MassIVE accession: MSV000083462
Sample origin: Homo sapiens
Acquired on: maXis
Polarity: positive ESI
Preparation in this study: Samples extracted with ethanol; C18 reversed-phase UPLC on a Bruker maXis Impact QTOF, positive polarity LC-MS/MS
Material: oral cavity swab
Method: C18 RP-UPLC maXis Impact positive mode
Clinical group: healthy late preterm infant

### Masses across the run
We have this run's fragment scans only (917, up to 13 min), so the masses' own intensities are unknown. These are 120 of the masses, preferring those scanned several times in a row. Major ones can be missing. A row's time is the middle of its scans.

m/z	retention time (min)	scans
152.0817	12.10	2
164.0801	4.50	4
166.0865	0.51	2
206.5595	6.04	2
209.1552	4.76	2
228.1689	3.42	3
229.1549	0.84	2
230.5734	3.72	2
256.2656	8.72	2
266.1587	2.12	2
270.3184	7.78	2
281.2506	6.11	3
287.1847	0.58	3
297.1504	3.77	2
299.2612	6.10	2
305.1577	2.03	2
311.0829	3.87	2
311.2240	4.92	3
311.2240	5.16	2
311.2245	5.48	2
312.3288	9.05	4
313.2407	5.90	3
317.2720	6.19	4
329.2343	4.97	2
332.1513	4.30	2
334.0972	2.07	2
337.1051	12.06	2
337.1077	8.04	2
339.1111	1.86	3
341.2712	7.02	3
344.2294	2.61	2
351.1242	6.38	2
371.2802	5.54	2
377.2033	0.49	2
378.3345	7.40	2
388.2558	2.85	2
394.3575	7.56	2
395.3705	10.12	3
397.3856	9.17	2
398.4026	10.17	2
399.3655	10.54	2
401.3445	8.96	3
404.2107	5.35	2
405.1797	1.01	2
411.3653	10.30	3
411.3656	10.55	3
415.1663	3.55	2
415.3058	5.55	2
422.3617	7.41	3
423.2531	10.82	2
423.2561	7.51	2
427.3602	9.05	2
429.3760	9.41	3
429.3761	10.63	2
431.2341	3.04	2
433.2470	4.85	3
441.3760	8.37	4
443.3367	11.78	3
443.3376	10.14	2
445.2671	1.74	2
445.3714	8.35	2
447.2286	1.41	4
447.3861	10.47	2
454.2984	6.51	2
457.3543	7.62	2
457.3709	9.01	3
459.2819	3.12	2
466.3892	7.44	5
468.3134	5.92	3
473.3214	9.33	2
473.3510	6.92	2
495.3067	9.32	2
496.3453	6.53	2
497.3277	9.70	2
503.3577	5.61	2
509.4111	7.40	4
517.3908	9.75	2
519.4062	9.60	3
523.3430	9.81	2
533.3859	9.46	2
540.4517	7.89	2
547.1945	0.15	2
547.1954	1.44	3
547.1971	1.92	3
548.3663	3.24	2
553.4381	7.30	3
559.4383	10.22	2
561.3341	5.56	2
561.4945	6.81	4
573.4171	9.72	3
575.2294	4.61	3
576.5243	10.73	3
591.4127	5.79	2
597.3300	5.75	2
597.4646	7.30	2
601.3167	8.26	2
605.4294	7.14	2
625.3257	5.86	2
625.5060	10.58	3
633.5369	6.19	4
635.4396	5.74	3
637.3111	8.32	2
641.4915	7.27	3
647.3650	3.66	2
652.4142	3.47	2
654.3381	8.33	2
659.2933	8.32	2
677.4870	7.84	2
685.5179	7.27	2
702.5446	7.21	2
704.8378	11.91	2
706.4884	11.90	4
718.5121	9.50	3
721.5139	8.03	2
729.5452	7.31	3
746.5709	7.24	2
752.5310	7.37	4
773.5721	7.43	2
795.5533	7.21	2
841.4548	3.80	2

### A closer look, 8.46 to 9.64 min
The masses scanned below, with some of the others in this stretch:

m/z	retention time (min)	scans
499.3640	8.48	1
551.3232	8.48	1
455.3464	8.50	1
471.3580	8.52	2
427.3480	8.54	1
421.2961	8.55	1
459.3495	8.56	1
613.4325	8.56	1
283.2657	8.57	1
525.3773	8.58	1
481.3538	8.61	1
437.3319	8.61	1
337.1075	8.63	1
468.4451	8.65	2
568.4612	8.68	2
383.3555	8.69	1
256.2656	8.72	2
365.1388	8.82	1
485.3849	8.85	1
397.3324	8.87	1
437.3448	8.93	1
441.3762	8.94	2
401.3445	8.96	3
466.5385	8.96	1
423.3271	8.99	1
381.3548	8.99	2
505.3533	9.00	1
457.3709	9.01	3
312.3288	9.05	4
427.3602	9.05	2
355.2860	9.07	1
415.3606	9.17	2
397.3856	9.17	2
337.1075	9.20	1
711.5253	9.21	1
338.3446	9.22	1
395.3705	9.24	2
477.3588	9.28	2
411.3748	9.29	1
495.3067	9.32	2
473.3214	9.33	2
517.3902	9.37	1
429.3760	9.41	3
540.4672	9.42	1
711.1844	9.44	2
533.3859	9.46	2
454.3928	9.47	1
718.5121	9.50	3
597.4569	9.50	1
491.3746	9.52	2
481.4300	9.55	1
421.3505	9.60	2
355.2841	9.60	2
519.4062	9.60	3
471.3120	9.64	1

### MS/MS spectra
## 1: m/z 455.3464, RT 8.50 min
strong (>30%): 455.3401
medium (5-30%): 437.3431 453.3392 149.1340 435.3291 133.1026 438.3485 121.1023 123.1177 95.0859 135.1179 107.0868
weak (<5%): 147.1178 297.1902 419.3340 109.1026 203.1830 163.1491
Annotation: By mass alone: 149.1340 C11H17+, 135.1179 C10H15+, 121.1023 C9H13+, 109.1026 C8H13+, 107.0868 C8H11+. No confident formula. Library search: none.

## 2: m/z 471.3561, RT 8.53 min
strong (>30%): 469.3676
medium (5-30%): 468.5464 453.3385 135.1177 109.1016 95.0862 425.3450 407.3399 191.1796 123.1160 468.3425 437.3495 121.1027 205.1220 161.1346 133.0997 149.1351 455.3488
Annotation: Precursor loses CH2O2 + H2O to 407.3399. By mass alone: 121.1027 C9H13+. No confident formula. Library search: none.

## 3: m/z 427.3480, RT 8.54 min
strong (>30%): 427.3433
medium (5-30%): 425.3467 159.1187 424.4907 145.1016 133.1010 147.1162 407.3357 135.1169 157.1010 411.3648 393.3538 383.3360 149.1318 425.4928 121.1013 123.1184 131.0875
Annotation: By mass alone: 123.1184 C9H15+. No confident formula. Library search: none.

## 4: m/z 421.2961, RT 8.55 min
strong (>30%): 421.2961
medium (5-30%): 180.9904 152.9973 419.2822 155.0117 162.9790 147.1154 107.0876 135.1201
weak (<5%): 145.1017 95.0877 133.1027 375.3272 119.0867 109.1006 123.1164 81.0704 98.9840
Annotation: Best ion formula, uncertain: C25H41O5+.

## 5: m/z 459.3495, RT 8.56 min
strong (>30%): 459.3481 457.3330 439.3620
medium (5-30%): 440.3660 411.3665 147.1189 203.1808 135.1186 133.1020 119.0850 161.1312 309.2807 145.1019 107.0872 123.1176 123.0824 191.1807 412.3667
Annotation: Best ion formula, uncertain: C29H47O4+.

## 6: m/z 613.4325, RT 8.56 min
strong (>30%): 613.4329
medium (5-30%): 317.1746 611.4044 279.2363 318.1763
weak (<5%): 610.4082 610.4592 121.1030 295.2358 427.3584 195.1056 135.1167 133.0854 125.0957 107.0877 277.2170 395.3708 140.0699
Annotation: C32H62NaO9+; most likely C32H62O9 as [M+Na]+. No structure assigned. This ion alone may not settle the call. Confidence 0.80.

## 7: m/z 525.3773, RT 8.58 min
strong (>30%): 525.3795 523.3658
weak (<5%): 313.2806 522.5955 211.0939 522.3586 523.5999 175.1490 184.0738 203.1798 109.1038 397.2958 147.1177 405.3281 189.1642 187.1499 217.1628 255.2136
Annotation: C28H54NaO7+; most likely C28H54O7 as [M+Na]+. No structure assigned.

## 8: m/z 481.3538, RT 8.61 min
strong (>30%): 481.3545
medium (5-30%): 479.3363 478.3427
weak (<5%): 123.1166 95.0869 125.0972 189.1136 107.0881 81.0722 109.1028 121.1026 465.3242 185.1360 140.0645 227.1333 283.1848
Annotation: By mass alone: 121.1026 C9H13+, 109.1028 C8H13+, 95.0869 C7H11+. No confident formula. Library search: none.

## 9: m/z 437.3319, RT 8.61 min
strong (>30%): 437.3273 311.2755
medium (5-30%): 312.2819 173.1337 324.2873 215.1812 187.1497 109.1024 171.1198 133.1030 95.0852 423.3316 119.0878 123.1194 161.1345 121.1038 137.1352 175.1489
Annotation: By mass alone: 109.1024 C8H13+. No confident formula. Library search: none.

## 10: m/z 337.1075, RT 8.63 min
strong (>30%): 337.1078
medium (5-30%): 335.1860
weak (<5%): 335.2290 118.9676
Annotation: Best ion formula, uncertain: C18H18NaO5+. This scan alone may not settle the call.

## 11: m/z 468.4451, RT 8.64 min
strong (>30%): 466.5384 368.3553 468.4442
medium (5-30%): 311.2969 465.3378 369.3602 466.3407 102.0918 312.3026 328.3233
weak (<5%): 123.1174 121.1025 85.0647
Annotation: Composition C29H58NO3+; not identified further. This scan alone may not settle the call.

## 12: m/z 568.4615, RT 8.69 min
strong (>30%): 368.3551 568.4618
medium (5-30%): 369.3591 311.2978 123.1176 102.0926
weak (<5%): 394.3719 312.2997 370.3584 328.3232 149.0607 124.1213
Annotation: C33H62NO6+; most likely C33H61NO6 as [M+H]+. No structure assigned. Confidence 0.88.
Structure candidates for C33H61NO6 [M+H]+, most likely first: CCCCCCCCCCCCCCCCCC(=O)OCCN1C(C)(C)CC(OC(=O)CCC(=O)O)CC1(C)C (in silico): 0.22; not listed: 0.78

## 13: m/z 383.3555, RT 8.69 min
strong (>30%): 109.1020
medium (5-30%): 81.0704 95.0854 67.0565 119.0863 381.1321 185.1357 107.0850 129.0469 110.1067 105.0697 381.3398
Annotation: C24H47O3+; most likely C24H46O3 as [M+H]+. No structure assigned. Confidence 0.78.

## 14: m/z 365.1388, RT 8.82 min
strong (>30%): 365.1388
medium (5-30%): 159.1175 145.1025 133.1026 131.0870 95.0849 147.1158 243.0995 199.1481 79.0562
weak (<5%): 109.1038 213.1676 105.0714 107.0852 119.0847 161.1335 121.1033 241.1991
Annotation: Best ion formula, uncertain: C22H21O5+. Confidence 0.64.

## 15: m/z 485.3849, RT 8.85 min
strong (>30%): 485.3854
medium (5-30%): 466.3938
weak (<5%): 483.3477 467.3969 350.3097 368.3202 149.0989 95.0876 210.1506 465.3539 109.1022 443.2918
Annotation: By mass alone: 109.1022 C8H13+, 95.0876 C7H11+. No confident formula. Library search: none.

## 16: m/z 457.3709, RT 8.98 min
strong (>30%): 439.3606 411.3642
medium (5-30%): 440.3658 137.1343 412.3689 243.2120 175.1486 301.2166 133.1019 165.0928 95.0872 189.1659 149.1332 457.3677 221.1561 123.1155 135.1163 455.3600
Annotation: C30H49O3+; most likely C30H48O3 as [M+H]+. No structure assigned. Confidence 0.93.

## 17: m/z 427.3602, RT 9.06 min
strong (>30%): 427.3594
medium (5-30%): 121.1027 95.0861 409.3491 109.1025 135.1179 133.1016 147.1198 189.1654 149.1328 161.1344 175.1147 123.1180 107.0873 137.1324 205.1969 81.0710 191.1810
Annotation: Composition C29H47O2+; not identified further. Confidence 0.98.

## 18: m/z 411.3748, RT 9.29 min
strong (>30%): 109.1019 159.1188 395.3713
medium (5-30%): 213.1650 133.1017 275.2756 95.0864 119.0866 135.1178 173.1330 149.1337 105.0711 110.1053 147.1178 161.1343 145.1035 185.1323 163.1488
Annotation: By mass alone: 149.1337 C11H17+. No confident formula. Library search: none.

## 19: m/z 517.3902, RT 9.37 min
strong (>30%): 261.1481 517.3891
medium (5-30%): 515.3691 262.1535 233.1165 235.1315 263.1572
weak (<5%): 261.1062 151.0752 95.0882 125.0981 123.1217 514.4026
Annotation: C30H54NaO5+; most likely C30H54O5 as [M+Na]+. No structure assigned. Confidence 0.96.

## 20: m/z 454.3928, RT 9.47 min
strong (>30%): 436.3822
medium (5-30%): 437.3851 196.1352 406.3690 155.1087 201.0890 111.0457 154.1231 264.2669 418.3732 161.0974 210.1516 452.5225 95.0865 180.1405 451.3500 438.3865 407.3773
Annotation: Composition C27H52NO4+; not identified further. Confidence 1.00.

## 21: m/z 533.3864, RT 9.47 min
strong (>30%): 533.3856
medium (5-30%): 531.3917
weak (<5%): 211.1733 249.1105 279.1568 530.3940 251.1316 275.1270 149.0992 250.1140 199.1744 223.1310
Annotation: Best ion formula, uncertain: C30H54NaO6+. This ion alone may not settle the call.

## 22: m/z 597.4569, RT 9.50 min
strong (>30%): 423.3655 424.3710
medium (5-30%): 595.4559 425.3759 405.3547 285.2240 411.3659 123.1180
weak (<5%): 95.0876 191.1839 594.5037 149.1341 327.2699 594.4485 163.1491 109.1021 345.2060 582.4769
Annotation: C38H61O5+; most likely C38H60O5 as [M+H]+. No structure assigned. Confidence 0.86.
Structure candidates for C38H60O5 [M+H]+, most likely first: C=C(C)C1CCC2(C=O)CCC3(C)C(CCC4C5(C)CCC(OC(=O)CC(C)(C)CC(=O)OC)C(C)(C)C5CCC43C)C12: 0.18; C=C(C)C1CCC2(CC=O)CCC3(C)C(CCC4C5(C)CCC(OC(=O)CC(C)(C)CC(=O)O)C(C)(C)C5CCC43C)C12: 0.03; not listed: 0.79

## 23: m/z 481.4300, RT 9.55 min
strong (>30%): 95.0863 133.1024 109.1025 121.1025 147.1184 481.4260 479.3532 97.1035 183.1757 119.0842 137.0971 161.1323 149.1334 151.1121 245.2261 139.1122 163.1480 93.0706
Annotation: By mass alone: 121.1025 C9H13+, 109.1025 C8H13+, 97.1035 C7H13+. Formula candidates: C30H57O4+, score 0.50. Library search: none.

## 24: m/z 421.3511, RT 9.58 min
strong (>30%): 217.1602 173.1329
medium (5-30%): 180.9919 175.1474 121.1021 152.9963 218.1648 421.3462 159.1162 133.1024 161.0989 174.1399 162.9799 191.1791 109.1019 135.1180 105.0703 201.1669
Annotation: Composition C30H45O+; not identified further. Confidence 0.98.

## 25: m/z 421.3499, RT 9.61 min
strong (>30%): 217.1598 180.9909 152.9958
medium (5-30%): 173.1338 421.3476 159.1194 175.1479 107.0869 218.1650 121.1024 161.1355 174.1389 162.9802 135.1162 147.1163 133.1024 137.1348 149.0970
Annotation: Composition C30H45O+; not identified further. This scan alone may not settle the call. Confidence 0.96.

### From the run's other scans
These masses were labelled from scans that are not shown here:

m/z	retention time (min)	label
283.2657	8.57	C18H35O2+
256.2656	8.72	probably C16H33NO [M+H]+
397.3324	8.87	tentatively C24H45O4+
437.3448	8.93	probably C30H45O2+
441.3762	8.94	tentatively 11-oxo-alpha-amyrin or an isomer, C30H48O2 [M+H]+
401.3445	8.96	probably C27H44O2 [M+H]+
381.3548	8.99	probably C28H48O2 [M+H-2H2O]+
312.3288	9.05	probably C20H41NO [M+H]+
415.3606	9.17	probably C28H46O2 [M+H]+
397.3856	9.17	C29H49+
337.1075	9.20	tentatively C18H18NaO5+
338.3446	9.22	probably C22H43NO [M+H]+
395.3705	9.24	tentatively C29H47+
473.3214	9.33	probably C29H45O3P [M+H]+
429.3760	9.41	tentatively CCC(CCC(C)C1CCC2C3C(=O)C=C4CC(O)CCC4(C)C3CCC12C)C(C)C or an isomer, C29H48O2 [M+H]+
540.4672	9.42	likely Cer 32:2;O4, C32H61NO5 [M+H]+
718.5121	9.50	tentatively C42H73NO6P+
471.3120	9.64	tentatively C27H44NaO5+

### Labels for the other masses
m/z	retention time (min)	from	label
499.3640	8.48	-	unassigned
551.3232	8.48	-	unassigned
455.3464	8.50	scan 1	unassigned
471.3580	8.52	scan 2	unassigned
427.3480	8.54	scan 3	unassigned
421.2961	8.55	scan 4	tentatively C25H41O5+
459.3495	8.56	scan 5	tentatively C29H47O4+
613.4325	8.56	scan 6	probably C32H62O9 [M+Na]+
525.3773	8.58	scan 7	probably C28H54O7 [M+Na]+
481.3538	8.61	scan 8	unassigned
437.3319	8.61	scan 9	unassigned
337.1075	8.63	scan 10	tentatively C18H18NaO5+
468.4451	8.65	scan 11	probably C29H58NO3+
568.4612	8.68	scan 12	probably C33H61NO6 [M+H]+
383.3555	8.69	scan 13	probably C24H46O3 [M+H]+
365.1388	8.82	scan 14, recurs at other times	tentatively C22H21O5+ (perhaps background, or a peak's tail)
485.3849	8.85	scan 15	unassigned
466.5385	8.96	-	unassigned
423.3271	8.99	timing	probably [M+Na]+ of the molecule that gives 401.3445 (C27H44O2)
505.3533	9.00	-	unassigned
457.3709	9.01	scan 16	probably C30H48O3 [M+H]+
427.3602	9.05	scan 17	C29H47O2+
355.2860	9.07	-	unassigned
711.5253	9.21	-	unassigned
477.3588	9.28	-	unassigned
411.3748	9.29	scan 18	unassigned
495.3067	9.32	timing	probably [M+Na]+ of the molecule that gives 473.3214 (C29H45O3P)
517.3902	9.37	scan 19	probably C30H54O5 [M+Na]+
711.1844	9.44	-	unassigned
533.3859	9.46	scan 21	tentatively C30H54NaO6+
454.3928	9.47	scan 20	C27H52NO4+
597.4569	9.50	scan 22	probably C38H60O5 [M+H]+
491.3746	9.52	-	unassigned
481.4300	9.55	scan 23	unassigned
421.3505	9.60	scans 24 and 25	C30H45O+
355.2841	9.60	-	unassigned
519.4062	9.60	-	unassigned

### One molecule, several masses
- At 8.96 min, 2 masses probably come from one molecule, C27H44O2: 401.3445 [M+H]+ and 423.3271 [M+Na]+.
- At 9.33 min, 2 masses probably come from one molecule, C29H45O3P: 473.3214 [M+H]+ and 495.3067 [M+Na]+.